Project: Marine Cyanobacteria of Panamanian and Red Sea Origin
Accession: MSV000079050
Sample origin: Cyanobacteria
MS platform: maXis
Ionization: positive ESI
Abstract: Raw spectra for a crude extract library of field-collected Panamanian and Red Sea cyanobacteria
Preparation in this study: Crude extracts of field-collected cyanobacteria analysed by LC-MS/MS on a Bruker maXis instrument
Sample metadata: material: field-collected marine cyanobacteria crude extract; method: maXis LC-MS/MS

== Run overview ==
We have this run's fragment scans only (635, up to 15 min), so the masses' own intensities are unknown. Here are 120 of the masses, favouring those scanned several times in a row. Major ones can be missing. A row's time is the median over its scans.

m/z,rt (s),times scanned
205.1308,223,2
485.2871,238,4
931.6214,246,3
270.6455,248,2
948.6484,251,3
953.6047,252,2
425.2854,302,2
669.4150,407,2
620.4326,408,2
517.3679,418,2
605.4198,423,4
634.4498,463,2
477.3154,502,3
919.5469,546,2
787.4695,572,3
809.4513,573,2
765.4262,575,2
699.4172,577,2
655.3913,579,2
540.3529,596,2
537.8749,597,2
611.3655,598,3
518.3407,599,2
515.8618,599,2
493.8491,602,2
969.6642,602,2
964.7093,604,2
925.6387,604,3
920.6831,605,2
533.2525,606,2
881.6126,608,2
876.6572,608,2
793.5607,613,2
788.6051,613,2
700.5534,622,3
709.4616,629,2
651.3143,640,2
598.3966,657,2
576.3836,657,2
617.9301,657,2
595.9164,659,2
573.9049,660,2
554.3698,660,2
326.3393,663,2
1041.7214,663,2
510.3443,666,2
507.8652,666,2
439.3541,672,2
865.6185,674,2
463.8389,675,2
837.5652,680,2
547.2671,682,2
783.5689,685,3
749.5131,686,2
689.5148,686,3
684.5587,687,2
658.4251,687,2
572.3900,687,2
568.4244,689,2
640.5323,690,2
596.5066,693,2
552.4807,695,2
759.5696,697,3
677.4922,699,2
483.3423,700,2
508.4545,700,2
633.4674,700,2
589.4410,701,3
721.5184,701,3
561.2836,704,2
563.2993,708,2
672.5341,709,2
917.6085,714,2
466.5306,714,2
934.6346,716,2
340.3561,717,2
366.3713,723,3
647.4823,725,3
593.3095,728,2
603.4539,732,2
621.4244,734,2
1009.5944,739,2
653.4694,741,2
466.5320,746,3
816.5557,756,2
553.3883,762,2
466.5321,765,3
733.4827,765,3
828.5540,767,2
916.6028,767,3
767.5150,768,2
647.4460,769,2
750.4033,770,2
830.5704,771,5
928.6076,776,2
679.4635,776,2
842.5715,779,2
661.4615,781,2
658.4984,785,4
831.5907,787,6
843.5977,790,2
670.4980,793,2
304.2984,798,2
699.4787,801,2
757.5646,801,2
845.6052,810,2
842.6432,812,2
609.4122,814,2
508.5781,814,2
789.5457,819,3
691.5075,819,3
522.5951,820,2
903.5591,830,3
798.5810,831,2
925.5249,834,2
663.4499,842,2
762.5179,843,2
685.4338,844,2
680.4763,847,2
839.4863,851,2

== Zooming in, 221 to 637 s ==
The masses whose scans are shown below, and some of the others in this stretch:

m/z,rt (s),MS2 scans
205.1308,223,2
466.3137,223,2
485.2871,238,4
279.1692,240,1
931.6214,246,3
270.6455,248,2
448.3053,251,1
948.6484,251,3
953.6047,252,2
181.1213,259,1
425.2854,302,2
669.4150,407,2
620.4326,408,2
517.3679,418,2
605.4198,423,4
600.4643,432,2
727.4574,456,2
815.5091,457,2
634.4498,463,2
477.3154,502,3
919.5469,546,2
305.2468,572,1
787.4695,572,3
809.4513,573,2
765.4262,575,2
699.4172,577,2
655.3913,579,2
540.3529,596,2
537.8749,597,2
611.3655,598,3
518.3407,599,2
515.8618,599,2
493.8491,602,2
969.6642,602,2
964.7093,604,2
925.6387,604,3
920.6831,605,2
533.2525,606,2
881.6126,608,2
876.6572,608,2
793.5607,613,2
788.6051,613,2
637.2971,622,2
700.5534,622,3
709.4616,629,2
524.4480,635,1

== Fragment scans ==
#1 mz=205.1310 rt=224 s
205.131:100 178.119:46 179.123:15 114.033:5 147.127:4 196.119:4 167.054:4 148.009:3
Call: Ion formula probably C10H18N2NaO+. This scan alone may not settle the call. Estimated probability 0.88.
Peak formulas, by exact mass:
  178.119 = C9H17NNaO+ (loss of HCN)
  205.131 = C10H18N2NaO+ precursor

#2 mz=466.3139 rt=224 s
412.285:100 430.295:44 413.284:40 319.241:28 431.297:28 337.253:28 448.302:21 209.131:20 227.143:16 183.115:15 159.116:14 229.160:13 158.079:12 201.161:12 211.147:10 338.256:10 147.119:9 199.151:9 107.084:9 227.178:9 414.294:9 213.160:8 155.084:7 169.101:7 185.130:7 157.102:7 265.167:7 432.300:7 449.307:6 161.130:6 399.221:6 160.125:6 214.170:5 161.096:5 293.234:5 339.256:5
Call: Likely glycocholic acid, CC(CCC(=O)NCC(=O)O)C1CCC2C3C(O)CC4CC(O)CCC4(C)C3CC(O)C12C (C26H43NO6, [M+H]+). Estimated probability 0.89.
Peak formulas, by exact mass:
  107.084 = C8H11+
  155.084 = C12H11+
  157.102 = C12H13+
  159.116 = C12H15+
  161.096 = C11H13O+
  169.101 = C13H13+
  183.115 = C14H15+
  209.131 = C16H17+
  211.147 = C16H19+
  227.143 = C16H19O+
  227.178 = C17H23+
  229.160 = C16H21O+
  293.234 = C15H33O5+ (loss of C11H11NO)
  319.241 = C24H31+
  337.253 = C24H33O+
  412.285 = C26H38NO3+ (loss of 3 H2O)
  430.295 = C26H40NO4+ (loss of 2 H2O)
  448.302 = C26H42NO5+ (loss of H2O)
Chance of each structure for C26H43NO6 [M+H]+:
  glycocholic acid, CC(CCC(=O)NCC(=O)O)C1CCC2C3C(O)CC4CC(O)CCC4(C)C3CC(O)C12C 0.89
  not listed 0.11

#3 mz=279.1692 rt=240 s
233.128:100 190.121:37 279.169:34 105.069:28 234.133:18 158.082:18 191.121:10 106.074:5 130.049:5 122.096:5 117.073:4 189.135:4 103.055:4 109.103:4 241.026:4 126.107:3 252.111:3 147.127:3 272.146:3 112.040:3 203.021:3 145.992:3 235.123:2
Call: santacruzamate A, CCOC(=O)NCCCC(=O)NCCc1ccccc1; C15H22N2O3, [M+H]+. No standard was run. Estimated probability 0.90. Likely class: Carboxylic acids and derivatives.
Peak formulas, by exact mass:
  105.069 = C8H9+ (loss of C7H14N2O3)
  122.096 = C8H12N+ (loss of C7H11NO3)
  130.049 = C5H8NO3+ (loss of C10H15N)
  158.082 = C7H12NO3+ (loss of C8H11N)
  190.121 = C12H16NO+ (loss of C3H7NO2)
  233.128 = C13H17N2O2+ (loss of C2H6O)
  279.169 = C15H23N2O3+ precursor
Chance of each structure for C15H22N2O3 [M+H]+:
  santacruzamate A, CCOC(=O)NCCCC(=O)NCCc1ccccc1 0.90
  not listed 0.10

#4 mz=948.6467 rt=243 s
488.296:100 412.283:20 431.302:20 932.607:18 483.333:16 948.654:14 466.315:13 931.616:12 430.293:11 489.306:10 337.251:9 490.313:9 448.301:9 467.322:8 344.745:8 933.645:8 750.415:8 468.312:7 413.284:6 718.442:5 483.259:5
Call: Ion formula probably C52H90N3O12+. This ion alone may not settle the call. Estimated probability 0.67.
Peak formulas, by exact mass:
  750.415 = C38H60N3O12+ (loss of C14H30)
  948.654 = C52H90N3O12+ precursor

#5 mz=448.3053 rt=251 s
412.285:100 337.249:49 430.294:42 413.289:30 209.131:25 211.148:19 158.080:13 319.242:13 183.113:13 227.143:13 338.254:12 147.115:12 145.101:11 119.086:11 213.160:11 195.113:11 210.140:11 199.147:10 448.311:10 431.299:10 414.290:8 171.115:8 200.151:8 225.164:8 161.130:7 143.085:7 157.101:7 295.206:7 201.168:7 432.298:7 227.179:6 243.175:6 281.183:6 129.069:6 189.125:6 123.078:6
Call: [M+H-H2O]+ of C26H43NO6; best candidate, uncertain: glycocholic acid, CC(CCC(=O)NCC(=O)O)C1CCC2C3C(O)CC4CC(O)CCC4(C)C3CC(O)C12C. Estimated probability 0.61.
Peak formulas, by exact mass:
  119.086 = C9H11+
  129.069 = C10H9+
  143.085 = C11H11+
  145.101 = C11H13+
  157.101 = C12H13+
  158.080 = C7H12NO3+
  171.115 = C13H15+
  199.147 = C15H19+
  209.131 = C16H17+
  211.148 = C16H19+
  225.164 = C17H21+
  227.143 = C16H19O+
  227.179 = C17H23+
  243.175 = C17H23O+
  319.242 = C24H31+
  337.249 = C24H33O+
  412.285 = C26H38NO3+ (loss of 2 H2O)
  430.294 = C26H40NO4+ (loss of H2O)
  448.311 = C26H42NO5+ precursor
Chance of each structure:
  glycocholic acid, CC(CCC(=O)NCC(=O)O)C1CCC2C3C(O)CC4CC(O)CCC4(C)C3CC(O)C12C as [M+H-H2O]+ 0.61
  7-oxo-glycolithocholate, CC(CCC(=O)NCC(=O)O)C1CCC2C3C(=O)CC4CC(O)CCC4(C)C3CCC12C as [M+H]+ 0.07
  not listed 0.32

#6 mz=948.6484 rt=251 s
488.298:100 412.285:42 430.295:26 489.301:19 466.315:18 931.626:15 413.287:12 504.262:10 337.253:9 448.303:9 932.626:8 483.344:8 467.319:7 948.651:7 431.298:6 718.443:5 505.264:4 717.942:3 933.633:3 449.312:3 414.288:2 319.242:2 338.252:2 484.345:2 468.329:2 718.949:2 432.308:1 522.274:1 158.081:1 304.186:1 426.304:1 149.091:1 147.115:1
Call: Elutes with scan 5, and together they fit one molecule, C26H43NO6, as [M+H-H2O]+ there and [2M+NH4]+ here. Likely glycocholic acid, CC(CCC(=O)NCC(=O)O)C1CCC2C3C(O)CC4CC(O)CCC4(C)C3CC(O)C12C or a close isomer (C26H43NO6, [2M+NH4]+). This ion alone may not settle the call. Estimated probability 0.74.
Peak formulas, by exact mass:
  337.253 = C24H33O+
  718.443 = C35H64N3O12+
  931.626 = C52H87N2O12+ (loss of NH3)
  932.626 = C51H86N3O12+ (loss of CH4)
  948.651 = C52H90N3O12+ precursor

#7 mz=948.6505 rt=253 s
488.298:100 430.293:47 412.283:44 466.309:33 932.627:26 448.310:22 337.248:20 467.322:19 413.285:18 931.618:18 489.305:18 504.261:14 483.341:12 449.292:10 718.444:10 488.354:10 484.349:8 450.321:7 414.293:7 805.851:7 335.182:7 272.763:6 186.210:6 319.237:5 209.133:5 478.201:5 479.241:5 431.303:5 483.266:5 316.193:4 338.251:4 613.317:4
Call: Elutes with scan 5, and the two masses fit one molecule, C26H43NO6, as [M+H-H2O]+ there and [2M+NH4]+ here. Likely glycocholic acid, CC(CCC(=O)NCC(=O)O)C1CCC2C3C(O)CC4CC(O)CCC4(C)C3CC(O)C12C or a close isomer (C26H43NO6, [2M+NH4]+). This ion alone may not settle the call. Estimated probability 0.77.
Peak formulas, by exact mass:
  209.133 = C16H17+
  316.193 = C19H26NO3+
  319.237 = C19H31N2O2+
  337.248 = C19H33N2O3+
  448.310 = C26H42NO5+
  613.317 = C31H49O12+
  931.618 = C52H87N2O12+ (loss of NH3)
  932.627 = C51H86N3O12+ (loss of CH4)

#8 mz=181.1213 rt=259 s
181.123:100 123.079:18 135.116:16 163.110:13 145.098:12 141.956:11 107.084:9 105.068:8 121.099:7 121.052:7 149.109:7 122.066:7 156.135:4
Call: Likely formula C11H16O2 ([M+H]+, ion C11H17O2+). Estimated probability 0.75.
Peak formulas, by exact mass:
  105.068 = C8H9+ (loss of C3H8O2)
  107.084 = C8H11+ (loss of C3H6O2)
  123.079 = C8H11O+ (loss of C3H6O)
  135.116 = C10H15+ (loss of CH2O2)
  163.110 = C11H15O+ (loss of H2O)
  181.123 = C11H17O2+ precursor
Chance of each structure for C11H16O2 [M+H]+:
  Dihydroactinidiolide, CC1(C)CCCC2(C)OC(=O)C=C12 0.23
  5-but-3-enyl-3-[(E)-prop-1-enyl]oxolan-2-one, C=CCCC1CC(C=CC)C(=O)O1 0.07
  7-oxatricyclo[4.3.3.01,6]dodecan-8-one, O=C1CC23CCCCC2(CCC3)O1 0.07
  not listed 0.63

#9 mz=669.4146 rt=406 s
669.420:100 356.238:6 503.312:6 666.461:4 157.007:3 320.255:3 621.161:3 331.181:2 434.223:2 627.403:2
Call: Ion formula probably C34H62NaO11+. This ion alone may not settle the call.

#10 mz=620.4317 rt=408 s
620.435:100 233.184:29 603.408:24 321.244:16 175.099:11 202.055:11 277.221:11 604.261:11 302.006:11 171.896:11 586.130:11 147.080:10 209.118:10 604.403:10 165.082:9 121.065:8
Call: Ion formula probably C32H62NO10+. This scan alone may not settle the call. Estimated probability 0.83.
Peak formulas, by exact mass:
  121.065 = C8H9O+
  147.080 = C10H11O+
  202.055 = C4H12NO8+
  209.118 = C12H17O3+
  321.244 = C20H33O3+
  603.408 = C32H59O10+ (loss of NH3)
  604.403 = C31H58NO10+ (loss of CH4)
  620.435 = C32H62NO10+ precursor

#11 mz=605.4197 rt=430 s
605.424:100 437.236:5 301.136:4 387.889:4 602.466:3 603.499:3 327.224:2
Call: Ion formula C30H62NaO10+; adduct and structure open. This ion alone may not settle the call.

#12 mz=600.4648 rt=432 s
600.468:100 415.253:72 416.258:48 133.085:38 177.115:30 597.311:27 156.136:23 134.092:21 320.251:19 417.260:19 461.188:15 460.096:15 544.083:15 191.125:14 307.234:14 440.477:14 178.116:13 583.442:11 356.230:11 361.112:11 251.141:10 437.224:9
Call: Ion formula C30H66NO10+; adduct and structure open. Estimated probability 0.98.
Peak formulas, by exact mass:
  133.085 = C6H13O3+
  156.136 = C9H18NO+
  251.141 = C18H19O+
  356.230 = C15H34NO8+
  415.253 = C18H39O10+ (loss of C12H27N)
  583.442 = C30H63O10+ (loss of NH3)
  600.468 = C30H66NO10+ precursor

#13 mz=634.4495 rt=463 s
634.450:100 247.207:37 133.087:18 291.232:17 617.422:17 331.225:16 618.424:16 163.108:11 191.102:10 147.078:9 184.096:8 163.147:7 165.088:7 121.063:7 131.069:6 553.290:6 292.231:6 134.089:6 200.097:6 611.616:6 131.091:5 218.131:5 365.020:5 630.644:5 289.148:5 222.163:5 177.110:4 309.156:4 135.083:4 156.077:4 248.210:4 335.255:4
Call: Ion formula probably C33H64NO10+. Estimated probability 0.88.
Peak formulas, by exact mass:
  121.063 = C8H9O+
  131.069 = C6H11O3+
  133.087 = C6H13O3+
  163.147 = C12H19+
  184.096 = C9H14NO3+
  247.207 = C17H27O+
  291.232 = C19H31O2+
  309.156 = C13H25O8+
  331.225 = C21H31O3+
  335.255 = C21H35O3+
  617.422 = C33H61O10+ (loss of NH3)
  618.424 = C32H60NO10+ (loss of CH4)
  634.450 = C33H64NO10+ precursor

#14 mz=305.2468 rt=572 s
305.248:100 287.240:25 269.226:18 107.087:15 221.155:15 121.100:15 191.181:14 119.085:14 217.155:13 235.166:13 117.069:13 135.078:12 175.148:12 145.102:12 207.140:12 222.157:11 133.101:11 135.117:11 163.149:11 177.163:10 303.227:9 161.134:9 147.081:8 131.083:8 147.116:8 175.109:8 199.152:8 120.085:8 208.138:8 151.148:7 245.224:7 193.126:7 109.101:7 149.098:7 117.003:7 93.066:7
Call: Ion formula C20H33O2+; adduct and structure open. Estimated probability 1.00.
Peak formulas, by exact mass:
  107.087 = C8H11+ (loss of C12H22O2)
  109.101 = C8H13+ (loss of C12H20O2)
  117.069 = C9H9+ (loss of C11H24O2)
  119.085 = C9H11+ (loss of C11H22O2)
  121.100 = C9H13+ (loss of C11H20O2)
  133.101 = C10H13+ (loss of C10H20O2)
  135.117 = C10H15+ (loss of C10H18O2)
  145.102 = C11H13+ (loss of C9H20O2)
  147.081 = C10H11O+ (loss of C10H22O)
  147.116 = C11H15+ (loss of C9H18O2)
  151.148 = C11H19+ (loss of C9H14O2)
  161.134 = C12H17+ (loss of C8H16O2)
  163.149 = C12H19+ (loss of C8H14O2)
  175.148 = C13H19+ (loss of C7H14O2)
  177.163 = C13H21+ (loss of C7H12O2)
  191.181 = C14H23+ (loss of C6H10O2)
  207.140 = C13H19O2+ (loss of C7H14)
  221.155 = C14H21O2+ (loss of C6H12)
  245.224 = C18H29+ (loss of C2H4O2)
  269.226 = C20H29+ (loss of 2 H2O)
  287.240 = C20H31O+ (loss of H2O)
  305.248 = C20H33O2+ precursor

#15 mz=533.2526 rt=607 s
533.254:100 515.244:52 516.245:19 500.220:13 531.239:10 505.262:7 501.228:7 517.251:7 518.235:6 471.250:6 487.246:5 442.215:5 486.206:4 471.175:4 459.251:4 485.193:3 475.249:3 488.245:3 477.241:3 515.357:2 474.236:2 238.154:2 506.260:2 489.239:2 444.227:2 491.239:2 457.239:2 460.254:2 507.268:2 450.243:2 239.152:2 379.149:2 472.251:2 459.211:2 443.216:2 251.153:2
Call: Ion formula probably C33H33N4O3+. Estimated probability 0.60.
Peak formulas, by exact mass:
  238.154 = C12H20N3O2+
  457.239 = C31H29N4+ (loss of C2H4O3)
  459.251 = C31H31N4+ (loss of C2H2O3)
  471.250 = C32H31N4+ (loss of CH2O3)
  475.249 = C31H31N4O+ (loss of C2H2O2)
  485.193 = C31H25N4O2+
  487.246 = C32H31N4O+ (loss of CH2O2)
  491.239 = C31H31N4O2+ (loss of C2H2O)
  501.228 = C32H29N4O2+ (loss of CH4O)
  505.262 = C32H33N4O2+ (loss of CO)
  515.244 = C33H31N4O2+ (loss of H2O)
  533.254 = C33H33N4O3+ precursor

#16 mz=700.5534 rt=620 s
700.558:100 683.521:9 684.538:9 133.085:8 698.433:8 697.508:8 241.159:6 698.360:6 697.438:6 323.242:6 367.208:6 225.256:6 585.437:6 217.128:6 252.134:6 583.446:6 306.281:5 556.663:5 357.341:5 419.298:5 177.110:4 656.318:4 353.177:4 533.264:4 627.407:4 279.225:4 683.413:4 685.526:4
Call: Ion formula C36H78NO11+; adduct and structure open. This scan alone may not settle the call.

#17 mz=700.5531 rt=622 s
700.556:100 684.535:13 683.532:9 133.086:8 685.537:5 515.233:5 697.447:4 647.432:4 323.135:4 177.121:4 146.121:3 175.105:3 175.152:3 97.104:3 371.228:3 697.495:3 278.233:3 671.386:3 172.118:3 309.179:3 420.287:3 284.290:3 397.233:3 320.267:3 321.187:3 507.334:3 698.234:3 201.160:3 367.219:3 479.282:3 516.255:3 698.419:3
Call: Ion formula C36H78NO11+; adduct and structure open. This scan alone may not settle the call.

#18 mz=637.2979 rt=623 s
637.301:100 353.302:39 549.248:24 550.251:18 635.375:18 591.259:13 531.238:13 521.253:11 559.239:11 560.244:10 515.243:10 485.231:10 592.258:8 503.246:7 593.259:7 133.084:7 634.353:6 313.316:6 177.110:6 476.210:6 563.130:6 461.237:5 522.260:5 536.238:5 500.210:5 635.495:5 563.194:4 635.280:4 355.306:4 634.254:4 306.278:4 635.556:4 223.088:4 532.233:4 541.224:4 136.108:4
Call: Ion formula probably C34H46NaO10+. Estimated probability 0.53.
Peak formulas, by exact mass:
  591.259 = C32H40NaO9+ (loss of C2H6O)
  637.301 = C34H46NaO10+ precursor

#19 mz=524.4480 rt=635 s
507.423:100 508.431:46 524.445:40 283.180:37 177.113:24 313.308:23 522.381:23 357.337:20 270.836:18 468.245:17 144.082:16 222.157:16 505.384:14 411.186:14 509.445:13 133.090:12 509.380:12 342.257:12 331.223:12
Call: Likely formula C28H58O7 ([M+NH4]+, ion C28H62NO7+).

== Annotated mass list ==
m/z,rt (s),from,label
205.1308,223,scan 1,tentatively C10H18N2NaO+
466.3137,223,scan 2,"likely glycocholic acid, C26H43NO6 [M+H]+"
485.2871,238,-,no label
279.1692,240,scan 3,"santacruzamate A, C15H22N2O3 [M+H]+"
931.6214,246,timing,probably [2M+H]+ of the molecule that gives 948.6484 (likely glycocholic acid or an isomer)
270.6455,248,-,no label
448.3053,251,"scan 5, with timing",probably [M+H-H2O]+ of the molecule that gives 948.6484 (likely glycocholic acid or an isomer)
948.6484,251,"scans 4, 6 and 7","likely glycocholic acid or an isomer, C26H43NO6 [2M+NH4]+"
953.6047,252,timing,probably [2M+Na]+ of the molecule that gives 948.6484 (likely glycocholic acid or an isomer)
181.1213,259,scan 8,probably C11H16O2 [M+H]+
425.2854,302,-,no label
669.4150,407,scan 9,tentatively C34H62NaO11+
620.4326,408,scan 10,tentatively C32H62NO10+
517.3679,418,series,"likely an ethoxylated polymer, in a series with steps of C2H4O"
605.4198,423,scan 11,"probably C30H62NaO10+, in a PEG-type series, so probably a contaminant"
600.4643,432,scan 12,C30H66NO10+
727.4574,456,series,"likely an ethoxylated polymer, in a series with steps of C2H4O"
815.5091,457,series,"likely an ethoxylated polymer, in a series with steps of C2H4O"
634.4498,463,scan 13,tentatively C33H64NO10+
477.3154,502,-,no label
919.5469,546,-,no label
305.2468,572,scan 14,C20H33O2+
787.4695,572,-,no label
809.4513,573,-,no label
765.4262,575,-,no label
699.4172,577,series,"likely an ethoxylated polymer, in a series with steps of C2H4O"
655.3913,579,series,"likely an ethoxylated polymer, in a series with steps of C2H4O"
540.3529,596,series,"likely an ethoxylated polymer, in a series with steps of C2H4O"
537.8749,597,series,"likely an ethoxylated polymer, in a series with steps of C2H4O"
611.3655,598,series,"likely an ethoxylated polymer, in a series with steps of C2H4O"
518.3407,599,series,"likely an ethoxylated polymer, in a series with steps of C2H4O"
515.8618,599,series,"likely an ethoxylated polymer, in a series with steps of C2H4O"
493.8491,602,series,"likely an ethoxylated polymer, in a series with steps of C2H4O"
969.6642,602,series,"likely an ethoxylated polymer, in a series with steps of C2H4O"
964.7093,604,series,"likely an ethoxylated polymer, in a series with steps of C2H4O"
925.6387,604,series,"likely an ethoxylated polymer, in a series with steps of C2H4O"
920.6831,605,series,"likely an ethoxylated polymer, in a series with steps of C2H4O"
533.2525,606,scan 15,tentatively C33H33N4O3+
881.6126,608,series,"likely an ethoxylated polymer, in a series with steps of C2H4O"
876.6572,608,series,"likely an ethoxylated polymer, in a series with steps of C2H4O"
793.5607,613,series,"likely an ethoxylated polymer, in a series with steps of C2H4O"
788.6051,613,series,"likely an ethoxylated polymer, in a series with steps of C2H4O"
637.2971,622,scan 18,tentatively C34H46NaO10+
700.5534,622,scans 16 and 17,"probably C36H78NO11+, in a PEG-type series, so probably a contaminant"
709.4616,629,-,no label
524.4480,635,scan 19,"probably C28H58O7 [M+NH4]+, in a PEG-type series, so probably a contaminant"

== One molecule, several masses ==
- At 251 s, 4 masses probably come from one molecule, likely glycocholic acid or an isomer (C26H43NO6): 948.6484 [2M+NH4]+, 448.3053 [M+H-H2O]+, 931.6214 [2M+H]+ and 953.6047 [2M+Na]+.